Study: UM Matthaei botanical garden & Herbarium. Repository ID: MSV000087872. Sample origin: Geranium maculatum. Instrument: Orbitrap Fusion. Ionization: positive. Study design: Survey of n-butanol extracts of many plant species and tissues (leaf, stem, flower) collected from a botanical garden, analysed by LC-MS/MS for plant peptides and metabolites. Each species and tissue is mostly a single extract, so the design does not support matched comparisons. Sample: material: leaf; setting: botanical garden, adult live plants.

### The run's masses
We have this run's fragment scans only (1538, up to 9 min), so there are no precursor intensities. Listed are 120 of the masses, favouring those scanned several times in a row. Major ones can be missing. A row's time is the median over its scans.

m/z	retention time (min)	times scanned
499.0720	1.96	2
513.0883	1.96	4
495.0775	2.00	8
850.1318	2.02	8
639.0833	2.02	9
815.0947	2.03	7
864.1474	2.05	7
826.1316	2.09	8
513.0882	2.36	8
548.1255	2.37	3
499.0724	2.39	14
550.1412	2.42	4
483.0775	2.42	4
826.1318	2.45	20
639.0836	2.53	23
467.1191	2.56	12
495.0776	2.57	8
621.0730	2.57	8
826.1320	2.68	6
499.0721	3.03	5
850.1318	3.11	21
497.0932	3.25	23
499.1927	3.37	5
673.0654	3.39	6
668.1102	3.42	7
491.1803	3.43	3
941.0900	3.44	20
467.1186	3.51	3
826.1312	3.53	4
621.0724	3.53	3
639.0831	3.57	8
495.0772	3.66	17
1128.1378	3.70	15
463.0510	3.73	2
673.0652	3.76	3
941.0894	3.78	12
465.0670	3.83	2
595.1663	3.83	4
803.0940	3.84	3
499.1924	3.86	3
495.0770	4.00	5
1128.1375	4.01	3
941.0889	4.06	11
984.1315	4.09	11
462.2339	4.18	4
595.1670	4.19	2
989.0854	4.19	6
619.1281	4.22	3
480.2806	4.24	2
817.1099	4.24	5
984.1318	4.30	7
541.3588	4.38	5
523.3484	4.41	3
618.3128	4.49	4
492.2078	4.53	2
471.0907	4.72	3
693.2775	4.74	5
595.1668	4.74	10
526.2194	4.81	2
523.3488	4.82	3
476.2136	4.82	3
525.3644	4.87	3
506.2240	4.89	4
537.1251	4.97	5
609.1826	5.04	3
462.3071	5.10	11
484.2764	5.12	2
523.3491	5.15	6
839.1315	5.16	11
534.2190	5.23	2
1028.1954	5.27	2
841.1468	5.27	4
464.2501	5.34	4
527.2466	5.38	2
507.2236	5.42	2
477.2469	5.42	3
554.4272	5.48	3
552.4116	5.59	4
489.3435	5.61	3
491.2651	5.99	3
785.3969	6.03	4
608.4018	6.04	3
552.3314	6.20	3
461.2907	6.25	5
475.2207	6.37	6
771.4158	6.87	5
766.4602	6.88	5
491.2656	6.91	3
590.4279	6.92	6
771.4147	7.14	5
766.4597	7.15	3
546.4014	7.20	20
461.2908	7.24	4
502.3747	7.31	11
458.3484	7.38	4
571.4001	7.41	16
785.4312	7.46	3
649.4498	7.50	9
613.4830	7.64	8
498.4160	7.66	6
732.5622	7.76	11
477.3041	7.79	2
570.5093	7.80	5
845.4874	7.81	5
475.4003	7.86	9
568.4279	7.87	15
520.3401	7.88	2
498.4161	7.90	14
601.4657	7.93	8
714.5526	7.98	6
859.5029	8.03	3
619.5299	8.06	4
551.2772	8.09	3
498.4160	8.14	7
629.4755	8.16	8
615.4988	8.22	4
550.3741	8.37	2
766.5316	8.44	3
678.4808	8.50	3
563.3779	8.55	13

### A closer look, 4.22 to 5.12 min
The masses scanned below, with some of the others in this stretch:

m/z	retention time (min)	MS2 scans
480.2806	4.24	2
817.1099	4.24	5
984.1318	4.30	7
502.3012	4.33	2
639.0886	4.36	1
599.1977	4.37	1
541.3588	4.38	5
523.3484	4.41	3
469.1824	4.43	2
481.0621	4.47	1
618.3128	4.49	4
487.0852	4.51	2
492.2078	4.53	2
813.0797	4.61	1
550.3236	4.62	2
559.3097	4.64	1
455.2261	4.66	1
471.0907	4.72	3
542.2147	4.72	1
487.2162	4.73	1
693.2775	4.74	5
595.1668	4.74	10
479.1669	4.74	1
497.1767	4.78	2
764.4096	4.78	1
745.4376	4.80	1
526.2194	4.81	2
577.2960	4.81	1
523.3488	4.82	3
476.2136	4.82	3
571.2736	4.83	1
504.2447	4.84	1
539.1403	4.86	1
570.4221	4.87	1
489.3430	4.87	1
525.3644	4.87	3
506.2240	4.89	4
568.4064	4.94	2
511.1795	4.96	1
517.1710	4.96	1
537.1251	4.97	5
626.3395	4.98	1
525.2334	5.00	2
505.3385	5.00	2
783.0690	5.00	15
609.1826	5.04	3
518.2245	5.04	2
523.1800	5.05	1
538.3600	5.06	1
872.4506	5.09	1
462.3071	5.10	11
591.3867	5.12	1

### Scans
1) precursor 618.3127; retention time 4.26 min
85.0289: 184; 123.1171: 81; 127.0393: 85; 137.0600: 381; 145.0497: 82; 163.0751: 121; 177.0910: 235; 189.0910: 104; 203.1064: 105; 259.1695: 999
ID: Assigned ions: 259.1695 C17H23O2+, 177.0910 C11H13O2+, 137.0600 C8H9O2+. Ion C29H48NO13+, likely [M+NH4]+ of C29H44O13; structure open. Confidence 0.98.

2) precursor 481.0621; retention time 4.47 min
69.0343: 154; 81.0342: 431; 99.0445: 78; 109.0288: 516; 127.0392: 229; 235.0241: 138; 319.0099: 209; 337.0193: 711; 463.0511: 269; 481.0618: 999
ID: Fragments: 463.0511 C20H15O13+, 337.0193 C14H9O10+, 109.0288 C6H5O2+, 81.0342 C5H5O+. Composition C20H17O14+; not identified further. Confidence 0.96. Class: Tannins.

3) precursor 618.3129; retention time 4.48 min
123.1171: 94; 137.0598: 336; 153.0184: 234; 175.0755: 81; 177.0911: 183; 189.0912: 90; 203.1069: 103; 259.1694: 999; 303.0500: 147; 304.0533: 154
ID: Assigned product ions: 259.1694 C17H23O2+, 137.0598 C8H9O2+. Ion C29H48NO13+, likely [M+NH4]+ of C29H44O13; structure open. Confidence 0.97.

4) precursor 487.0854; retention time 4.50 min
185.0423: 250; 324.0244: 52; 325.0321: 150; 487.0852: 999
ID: Precursor loses C6H10O5 to 325.0321. Assigned product ions: 325.0321 C15H10NaO7+, 185.0423 C6H10NaO5+. Tentatively Hyperoside, O=c1c(OC2OC(CO)C(O)C(O)C2O)c(-c2ccc(O)c(O)c2)oc2cc(O)cc(O)c12 or a related isomer (C21H20O12, [M+Na]+). Confidence 0.65. Class: Flavonoids.

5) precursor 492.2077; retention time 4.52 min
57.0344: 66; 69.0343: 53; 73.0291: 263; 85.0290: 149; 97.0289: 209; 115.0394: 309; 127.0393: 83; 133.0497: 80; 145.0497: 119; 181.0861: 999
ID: Peaks explained: 181.0861 C10H13O3+, 115.0394 C5H7O3+, 97.0289 C5H5O2+, 73.0291 C3H5O2+. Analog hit: Gaultherin | COC(=O)c1ccccc1OC1OC(COC2OCC(O)C(O)C2O)C(O)C(O)C1O | [M+NH4]+ | delta +28.0313 | +C2H4. 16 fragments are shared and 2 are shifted. That gives C21H30O12 ([M+NH4]+). The scaffold is a hypothesis.

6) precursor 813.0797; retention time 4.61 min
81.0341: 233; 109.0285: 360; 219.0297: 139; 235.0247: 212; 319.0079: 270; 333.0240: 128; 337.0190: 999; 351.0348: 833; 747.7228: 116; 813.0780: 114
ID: Assigned ions: 351.0348 C15H11O10+, 337.0190 C14H9O10+, 235.0247 C11H7O6+, 219.0297 C11H7O5+, 109.0285 C6H5O2+, 81.0341 C5H5O+. Ion formula probably C35H25O23+. Confidence 0.60.

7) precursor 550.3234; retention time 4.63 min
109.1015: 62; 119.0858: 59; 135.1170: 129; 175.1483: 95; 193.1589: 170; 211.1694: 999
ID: Assigned ions: 211.1694 C13H23O2+, 193.1589 C13H21O+, 135.1170 C10H15+. Ion C26H48NO11+, likely [M+NH4]+ of C26H44O11; structure open. Confidence 0.96. Class: Fatty Acyls.

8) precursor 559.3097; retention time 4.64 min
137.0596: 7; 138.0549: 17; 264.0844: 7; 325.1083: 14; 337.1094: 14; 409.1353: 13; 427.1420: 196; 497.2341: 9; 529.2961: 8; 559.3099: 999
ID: Ion formula probably C26H48NaO11+. This scan alone may not settle the call.

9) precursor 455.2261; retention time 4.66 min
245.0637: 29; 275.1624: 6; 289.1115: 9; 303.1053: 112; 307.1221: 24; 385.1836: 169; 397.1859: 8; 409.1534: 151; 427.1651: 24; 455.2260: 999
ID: Assigned product ions: 385.1836 C17H30NaO8+, 303.1053 C11H20NaO8+, 245.0637 C8H14NaO7+. Ion C21H36NaO9+, likely [M+Na]+ of C21H36O9; structure open. Confidence 0.93.

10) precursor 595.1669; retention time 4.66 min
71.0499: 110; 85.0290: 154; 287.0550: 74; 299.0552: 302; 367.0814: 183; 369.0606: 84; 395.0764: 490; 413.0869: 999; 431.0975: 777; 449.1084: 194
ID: Assigned product ions: 431.0975 C21H19O10+, 413.0869 C21H17O9+. Composition C27H31O15+; not identified further. Confidence 1.00. Class: Flavonoids.

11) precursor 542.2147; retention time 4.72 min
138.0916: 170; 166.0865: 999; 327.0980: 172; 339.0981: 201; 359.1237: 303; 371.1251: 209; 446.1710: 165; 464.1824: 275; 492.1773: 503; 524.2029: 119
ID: Peaks explained: 492.1773 C26H26N3O7+, 464.1824 C25H26N3O6+, 371.1251 C19H19N2O6+, 359.1237 C18H19N2O6+, 339.0981 C18H15N2O5+, 166.0865 C9H12NO2+. Ion C27H32N3O9+, likely [M+H]+ of C27H31N3O9; structure open. Confidence 0.99.

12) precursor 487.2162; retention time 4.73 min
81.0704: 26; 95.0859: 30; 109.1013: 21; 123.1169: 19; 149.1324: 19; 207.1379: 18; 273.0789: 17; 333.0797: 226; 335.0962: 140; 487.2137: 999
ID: Peaks explained: 333.0797 C11H18NaO10+, 109.1013 C8H13+, 95.0859 C7H11+, 81.0704 C6H9+. Ion formula probably C21H36NaO11+. Confidence 0.66.

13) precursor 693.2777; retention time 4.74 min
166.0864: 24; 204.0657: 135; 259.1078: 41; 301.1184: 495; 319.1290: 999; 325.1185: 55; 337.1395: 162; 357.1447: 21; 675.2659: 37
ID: Assigned ions: 337.1395 C16H21N2O6+, 319.1290 C16H19N2O5+, 301.1184 C16H17N2O4+, 204.0657 C11H10NO3+. Ion C35H41N4O11+, likely [M+H]+ of C35H40N4O11; structure open. Confidence 0.74. Class: Tetrapyrroles and derivatives.
Candidates for C35H40N4O11 [M+H]+, with the chance of each: COC(=O)C1C(=O)c2c([nH]c(Cc3[nH]c(C=O)c(C)c3CCO)c2C)C1c1[nH]c(C=C2NC(=O)C(C(O)CO)=C2CO)c(C)c1CCC(=O)O (in silico), p=0.11; not listed, p=0.89

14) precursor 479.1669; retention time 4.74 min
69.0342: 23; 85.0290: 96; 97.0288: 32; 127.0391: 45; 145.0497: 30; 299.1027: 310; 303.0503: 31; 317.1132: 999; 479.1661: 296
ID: Precursor loses C6H10O5 to 317.1132, C6H12O6 to 299.1027. Fragments: 317.1132 C16H17N2O5+, 299.1027 C16H15N2O4+, 85.0290 C4H5O2+. Ion C22H27N2O10+, likely [M+H]+ of C22H26N2O10; structure open. Confidence 0.73.

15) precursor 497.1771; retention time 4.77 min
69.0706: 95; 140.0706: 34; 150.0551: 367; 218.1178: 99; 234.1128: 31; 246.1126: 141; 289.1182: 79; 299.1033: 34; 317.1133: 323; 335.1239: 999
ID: Precursor loses C6H10O5 to 335.1239, C6H12O6 to 317.1133. Peaks explained: 335.1239 C16H19N2O6+, 317.1133 C16H17N2O5+, 246.1126 C14H16NO3+, 218.1178 C13H16NO2+, 150.0551 C8H8NO2+, 69.0706 C5H9+. Ion C22H29N2O11+, likely [M+H]+ of C22H28N2O11; structure open. Confidence 0.72.

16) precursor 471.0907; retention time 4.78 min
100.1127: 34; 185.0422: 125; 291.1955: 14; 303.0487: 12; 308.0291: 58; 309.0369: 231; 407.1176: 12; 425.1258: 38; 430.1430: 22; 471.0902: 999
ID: Precursor loses C6H10O5 to 309.0369. Peaks explained: 309.0369 C15H10NaO6+, 185.0422 C6H10NaO5+. Likely Kaempferol-3-O-glucoside, O=c1c(OC2OC(CO)C(O)C(O)C2O)c(-c2ccc(O)cc2)oc2cc(O)cc(O)c12 or a close isomer (C21H20O11, [M+Na]+). Confidence 0.78. Class: Flavonoids.

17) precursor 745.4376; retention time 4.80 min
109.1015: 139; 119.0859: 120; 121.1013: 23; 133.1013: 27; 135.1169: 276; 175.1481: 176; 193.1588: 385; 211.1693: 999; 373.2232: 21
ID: Peaks explained: 211.1693 C13H23O2+, 193.1588 C13H21O+, 135.1169 C10H15+. Ion formula probably C38H65O14+. Confidence 0.88.
Candidates for C19H32O7 [2M+H]+, with the chance of each: CC1=CC(=O)CC(C)(C)C1CCC(C)OC1OC(CO)C(O)C(O)C1O, p=0.14; not listed, p=0.86

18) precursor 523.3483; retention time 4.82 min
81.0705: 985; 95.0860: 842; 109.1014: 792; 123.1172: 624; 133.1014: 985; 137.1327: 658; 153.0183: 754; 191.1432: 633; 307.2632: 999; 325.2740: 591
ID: Low-mass fragments fit 137.1327 C10H17+, 133.1014 C10H13+, 109.1014 C8H13+, 95.0860 C7H11+, 81.0705 C6H9+. Ranked ion formulas (unconfirmed): C27H47N4O6+ 0.19.

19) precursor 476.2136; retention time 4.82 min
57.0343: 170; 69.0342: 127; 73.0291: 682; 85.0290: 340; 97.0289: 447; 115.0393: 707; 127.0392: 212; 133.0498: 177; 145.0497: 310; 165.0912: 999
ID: Peaks explained: 165.0912 C10H13O2+, 115.0393 C5H7O3+, 97.0289 C5H5O2+, 73.0291 C3H5O2+. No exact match. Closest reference: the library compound, CC(C)=CCc1cc(OC2OC(COC3OCC(O)(CO)C3O)C(O)C(O)C2O)ccc1O ([M+NH4]+ 490.2283), shifted by -14.0157 (-CH2). 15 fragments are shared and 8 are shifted. Ion C21H34NO11+, neutral C21H30O11. The link is tentative.

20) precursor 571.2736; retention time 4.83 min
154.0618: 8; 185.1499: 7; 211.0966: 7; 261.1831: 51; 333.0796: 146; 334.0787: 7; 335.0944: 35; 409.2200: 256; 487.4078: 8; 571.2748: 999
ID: Precursor loses C6H10O5 to 409.2200. Ion formula probably C26H44NaO12+. This scan alone may not settle the call. Confidence 0.87.

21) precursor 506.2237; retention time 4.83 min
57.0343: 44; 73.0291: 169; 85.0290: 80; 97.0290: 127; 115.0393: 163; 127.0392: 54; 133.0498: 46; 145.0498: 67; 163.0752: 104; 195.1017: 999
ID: Assigned ions: 195.1017 C11H15O3+, 115.0393 C5H7O3+, 73.0291 C3H5O2+. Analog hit: Gaultherin | COC(=O)c1ccccc1OC1OC(COC2OCC(O)C(O)C2O)C(O)C(O)C1O | [M+NH4]+ | delta +42.0470 | +C3H6. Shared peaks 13, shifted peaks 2. So [M+NH4]+ of C22H32O12. The formula is firmer than the structure.

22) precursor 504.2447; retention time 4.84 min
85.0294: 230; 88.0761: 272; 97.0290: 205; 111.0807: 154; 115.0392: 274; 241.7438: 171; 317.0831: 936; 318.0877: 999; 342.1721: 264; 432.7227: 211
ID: Composition C23H38NO11+; not identified further. This scan alone may not settle the call.

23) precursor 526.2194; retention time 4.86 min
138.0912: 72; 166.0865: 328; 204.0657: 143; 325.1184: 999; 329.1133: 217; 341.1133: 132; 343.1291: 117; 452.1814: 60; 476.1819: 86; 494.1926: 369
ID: Precursor loses CH4O to 494.1926. Assigned ions: 494.1926 C26H28N3O7+, 341.1133 C18H17N2O5+, 329.1133 C17H17N2O5+, 325.1184 C18H17N2O4+, 204.0657 C11H10NO3+, 166.0865 C9H12NO2+. Ion C27H32N3O8+, likely [M+H]+ of C27H31N3O8; structure open. Confidence 0.85. Class: Tetrapyrroles and derivatives.

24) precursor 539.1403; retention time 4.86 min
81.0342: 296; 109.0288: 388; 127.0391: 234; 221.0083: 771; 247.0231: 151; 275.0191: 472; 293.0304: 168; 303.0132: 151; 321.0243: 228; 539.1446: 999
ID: Ion formula probably C24H27O14+. This scan alone may not settle the call. Confidence 0.74.
Candidates for C24H26O14 [M+H]+, with the chance of each: CCCCOC1OC2COC(=O)c3cc(O)c(O)c(O)c3-c3c(cc(O)c(O)c3O)C(=O)OC2C(O)C1O (in silico), p=0.07; CCCCOC1OC2COC(=O)c3cc(O)c(O)c(O)c3-c3c(cc(O)c(O)c3O)C(=O)OC(C2O)C1O (in silico), p=0.04; not listed, p=0.89

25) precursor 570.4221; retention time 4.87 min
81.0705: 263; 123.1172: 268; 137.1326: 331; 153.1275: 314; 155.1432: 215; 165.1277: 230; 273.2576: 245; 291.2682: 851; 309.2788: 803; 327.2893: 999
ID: Low-mass fragments fit 165.1277 C11H17O+, 155.1432 C10H19O+, 137.1326 C10H17+, 123.1172 C9H15+, 81.0705 C6H9+.

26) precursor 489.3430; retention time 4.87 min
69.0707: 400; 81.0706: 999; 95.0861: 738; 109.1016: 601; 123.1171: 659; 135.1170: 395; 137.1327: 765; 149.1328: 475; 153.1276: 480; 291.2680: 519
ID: Assigned product ions: 137.1327 C10H17+, 95.0861 C7H11+, 81.0706 C6H9+. Ion C26H49O8+, likely [M+H]+ of C26H48O8; structure open. Confidence 0.73.

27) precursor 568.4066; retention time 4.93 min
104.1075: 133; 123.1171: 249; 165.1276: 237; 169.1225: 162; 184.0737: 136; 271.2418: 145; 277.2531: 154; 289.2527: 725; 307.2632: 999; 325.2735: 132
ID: Low-mass fragments fit 169.1225 C10H17O2+, 165.1276 C11H17O+, 123.1171 C9H15+, 104.1075 C5H14NO+. Ranked ion formulas (unconfirmed): C28H58NO10+ 0.37.

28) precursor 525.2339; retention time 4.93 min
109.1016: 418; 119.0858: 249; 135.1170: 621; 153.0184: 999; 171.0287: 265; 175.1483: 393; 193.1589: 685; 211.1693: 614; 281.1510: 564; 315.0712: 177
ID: Fragment formulas: 211.1693 C13H23O2+, 193.1589 C13H21O+, 175.1483 C13H19+, 153.0184 C7H5O4+, 135.1170 C10H15+, 109.1016 C8H13+. Ion C26H37O11+, likely [M+H]+ of C26H36O11; structure open. Confidence 0.80. Class: Fatty Acyls.

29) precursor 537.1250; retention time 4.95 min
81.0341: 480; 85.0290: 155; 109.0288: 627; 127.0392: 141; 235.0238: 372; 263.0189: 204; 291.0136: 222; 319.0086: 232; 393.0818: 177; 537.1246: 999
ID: Fragment formulas: 109.0288 C6H5O2+, 81.0341 C5H5O+. Ion formula probably C24H25O14+. Confidence 0.81.

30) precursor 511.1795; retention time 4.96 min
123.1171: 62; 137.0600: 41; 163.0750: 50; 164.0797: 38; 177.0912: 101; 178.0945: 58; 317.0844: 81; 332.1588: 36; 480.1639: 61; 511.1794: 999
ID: Appears at about the same time as scan 21, and together they fit one molecule, C22H32O12, as [M+NH4]+ there and [M+Na]+ here. Going by this scan only: Ion formula probably C24H31O12+. This scan alone may not settle the call. Confidence 0.73.

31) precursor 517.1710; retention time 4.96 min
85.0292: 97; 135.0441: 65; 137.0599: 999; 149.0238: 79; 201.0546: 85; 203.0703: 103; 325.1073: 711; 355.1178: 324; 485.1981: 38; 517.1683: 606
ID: Fragment formulas: 355.1178 C20H19O6+, 325.1073 C19H17O5+, 203.0703 C12H11O3+, 137.0599 C8H9O2+. Composition C26H29O11+; not identified further. Confidence 0.96.

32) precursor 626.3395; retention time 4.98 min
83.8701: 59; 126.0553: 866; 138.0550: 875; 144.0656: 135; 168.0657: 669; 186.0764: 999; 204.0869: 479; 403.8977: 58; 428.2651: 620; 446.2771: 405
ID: Precursor loses C6H12O6 to 446.2771. Ion formula probably C28H52NO14+. This scan alone may not settle the call. Confidence 0.80.

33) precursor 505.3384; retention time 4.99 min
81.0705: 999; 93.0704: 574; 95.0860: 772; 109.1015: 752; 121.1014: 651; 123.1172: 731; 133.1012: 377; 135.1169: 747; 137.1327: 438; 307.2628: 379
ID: Low-mass fragments fit 135.1169 C10H15+, 123.1172 C9H15+, 109.1015 C8H13+, 95.0860 C7H11+, 81.0705 C6H9+. Ranked ion formulas (unconfirmed): C26H49O9+ 0.39; C27H45N4O5+ 0.08.

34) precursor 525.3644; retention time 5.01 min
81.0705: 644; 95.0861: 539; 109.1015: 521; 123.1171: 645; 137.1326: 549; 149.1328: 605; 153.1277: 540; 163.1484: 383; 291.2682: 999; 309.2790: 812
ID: Low-mass fragments fit 153.1277 C10H17O+, 149.1328 C11H17+, 137.1326 C10H17+, 123.1171 C9H15+, 81.0705 C6H9+. Ranked ion formulas (unconfirmed): C27H49N4O6+ 0.19.

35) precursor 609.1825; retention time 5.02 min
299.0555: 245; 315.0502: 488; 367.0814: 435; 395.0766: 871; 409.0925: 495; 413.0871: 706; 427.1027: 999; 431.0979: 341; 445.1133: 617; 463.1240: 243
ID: Peaks explained: 445.1133 C22H21O10+, 431.0979 C21H19O10+, 427.1027 C22H19O9+, 413.0871 C21H17O9+, 367.0814 C20H15O7+, 315.0502 C16H11O7+. Ion C28H33O15+, likely [M+H]+ of C28H32O15; structure open. Confidence 0.98. Class: Flavonoids.

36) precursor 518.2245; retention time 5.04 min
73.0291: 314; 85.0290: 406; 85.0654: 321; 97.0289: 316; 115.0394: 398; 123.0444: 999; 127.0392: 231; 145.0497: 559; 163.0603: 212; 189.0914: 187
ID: Fragments: 145.0497 C6H9O4+, 123.0444 C7H7O2+, 85.0290 C4H5O2+. Ion C23H36NO12+, likely [M+NH4]+ of C23H32O12; structure open. Confidence 0.99.

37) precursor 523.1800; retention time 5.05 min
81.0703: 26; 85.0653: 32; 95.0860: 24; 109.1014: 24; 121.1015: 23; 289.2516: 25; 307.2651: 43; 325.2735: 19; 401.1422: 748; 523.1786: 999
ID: Appears at about the same time as scan 36, and together they fit one molecule, C23H32O12, as [M+NH4]+ there and [M+Na]+ here. So this ion is probably C23H32NaO12+.

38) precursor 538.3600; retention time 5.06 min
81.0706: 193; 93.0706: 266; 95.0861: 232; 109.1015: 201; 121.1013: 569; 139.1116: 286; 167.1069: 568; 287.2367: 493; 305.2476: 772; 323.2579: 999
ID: Low-mass fragments fit 121.1013 C9H13+, 109.1015 C8H13+, 95.0861 C7H11+, 93.0706 C7H9+, 81.0706 C6H9+.

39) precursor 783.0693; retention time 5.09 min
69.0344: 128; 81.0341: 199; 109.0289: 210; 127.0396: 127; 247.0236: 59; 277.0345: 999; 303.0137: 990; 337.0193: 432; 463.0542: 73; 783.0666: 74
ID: Fragments: 337.0193 C14H9O10+, 277.0345 C13H9O7+, 127.0396 C6H7O3+, 109.0289 C6H5O2+, 81.0341 C5H5O+, 69.0344 C4H5O+. Ion C34H23O22+, likely [M+H]+ of C34H22O22; structure open. Confidence 0.72. Class: Tannins.

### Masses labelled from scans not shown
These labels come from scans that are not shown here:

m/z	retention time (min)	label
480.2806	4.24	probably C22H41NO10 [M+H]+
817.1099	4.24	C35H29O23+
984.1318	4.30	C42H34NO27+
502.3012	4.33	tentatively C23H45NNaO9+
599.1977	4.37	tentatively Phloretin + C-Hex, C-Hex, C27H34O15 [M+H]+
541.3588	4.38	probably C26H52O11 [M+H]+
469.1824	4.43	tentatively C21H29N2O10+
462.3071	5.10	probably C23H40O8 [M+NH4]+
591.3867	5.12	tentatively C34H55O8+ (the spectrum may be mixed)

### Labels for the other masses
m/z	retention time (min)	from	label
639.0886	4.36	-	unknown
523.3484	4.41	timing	probably [M+H-H2O]+ of the molecule that gives 541.3588 (C26H52O11)
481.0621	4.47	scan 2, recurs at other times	C20H17O14+ (perhaps background, or a peak's tail)
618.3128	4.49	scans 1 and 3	probably C29H44O13 [M+NH4]+
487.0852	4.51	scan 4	tentatively Hyperoside or an isomer, C21H20O12 [M+Na]+
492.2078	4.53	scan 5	probably C21H30O12 [M+NH4]+
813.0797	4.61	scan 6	tentatively C35H25O23+
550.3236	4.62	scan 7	probably C26H44O11 [M+NH4]+
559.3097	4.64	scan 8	tentatively C26H48NaO11+
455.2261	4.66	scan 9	probably C21H36O9 [M+Na]+
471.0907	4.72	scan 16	likely Kaempferol-3-O-glucoside or an isomer, C21H20O11 [M+Na]+
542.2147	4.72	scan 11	probably C27H31N3O9 [M+H]+
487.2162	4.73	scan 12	tentatively C21H36NaO11+
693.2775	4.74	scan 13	probably C35H40N4O11 [M+H]+
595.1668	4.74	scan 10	C27H31O15+
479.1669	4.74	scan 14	probably C22H26N2O10 [M+H]+
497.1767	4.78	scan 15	probably C22H28N2O11 [M+H]+
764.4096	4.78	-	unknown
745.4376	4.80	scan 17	tentatively C38H65O14+
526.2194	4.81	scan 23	probably C27H31N3O8 [M+H]+
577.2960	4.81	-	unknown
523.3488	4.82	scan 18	unknown
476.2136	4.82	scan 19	probably C21H30O11 [M+NH4]+
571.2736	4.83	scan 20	tentatively C26H44NaO12+
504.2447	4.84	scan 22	probably C23H38NO11+
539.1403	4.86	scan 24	tentatively C24H27O14+
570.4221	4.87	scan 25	unknown
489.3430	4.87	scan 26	probably C26H48O8 [M+H]+
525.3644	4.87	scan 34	unknown
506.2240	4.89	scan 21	probably C22H32O12 [M+NH4]+
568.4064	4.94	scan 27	unknown
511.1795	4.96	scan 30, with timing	tentatively C24H31O12+, though it may just be [M+Na]+ of the molecule that gives 506.2240 (C22H32O12)
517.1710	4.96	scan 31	C26H29O11+
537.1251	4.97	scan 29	tentatively C24H25O14+
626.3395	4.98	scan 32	tentatively C28H52NO14+
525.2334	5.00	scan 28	probably C26H36O11 [M+H]+
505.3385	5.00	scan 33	unknown
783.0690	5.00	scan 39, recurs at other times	probably C34H22O22 [M+H]+ (perhaps background, or a peak's tail)
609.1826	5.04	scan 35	probably C28H32O15 [M+H]+
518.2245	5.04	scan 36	probably C23H32O12 [M+NH4]+
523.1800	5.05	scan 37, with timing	probably [M+Na]+ of the molecule that gives 518.2245 (C23H32O12)
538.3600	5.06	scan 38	unknown
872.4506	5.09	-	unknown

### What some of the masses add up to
- At 4.38 min, 2 masses probably come from one molecule, C26H52O11: 541.3588 [M+H]+ and 523.3484 [M+H-H2O]+.
- At 5.04 min, 2 masses probably come from one molecule, C23H32O12: 518.2245 [M+NH4]+ and 523.1800 [M+Na]+.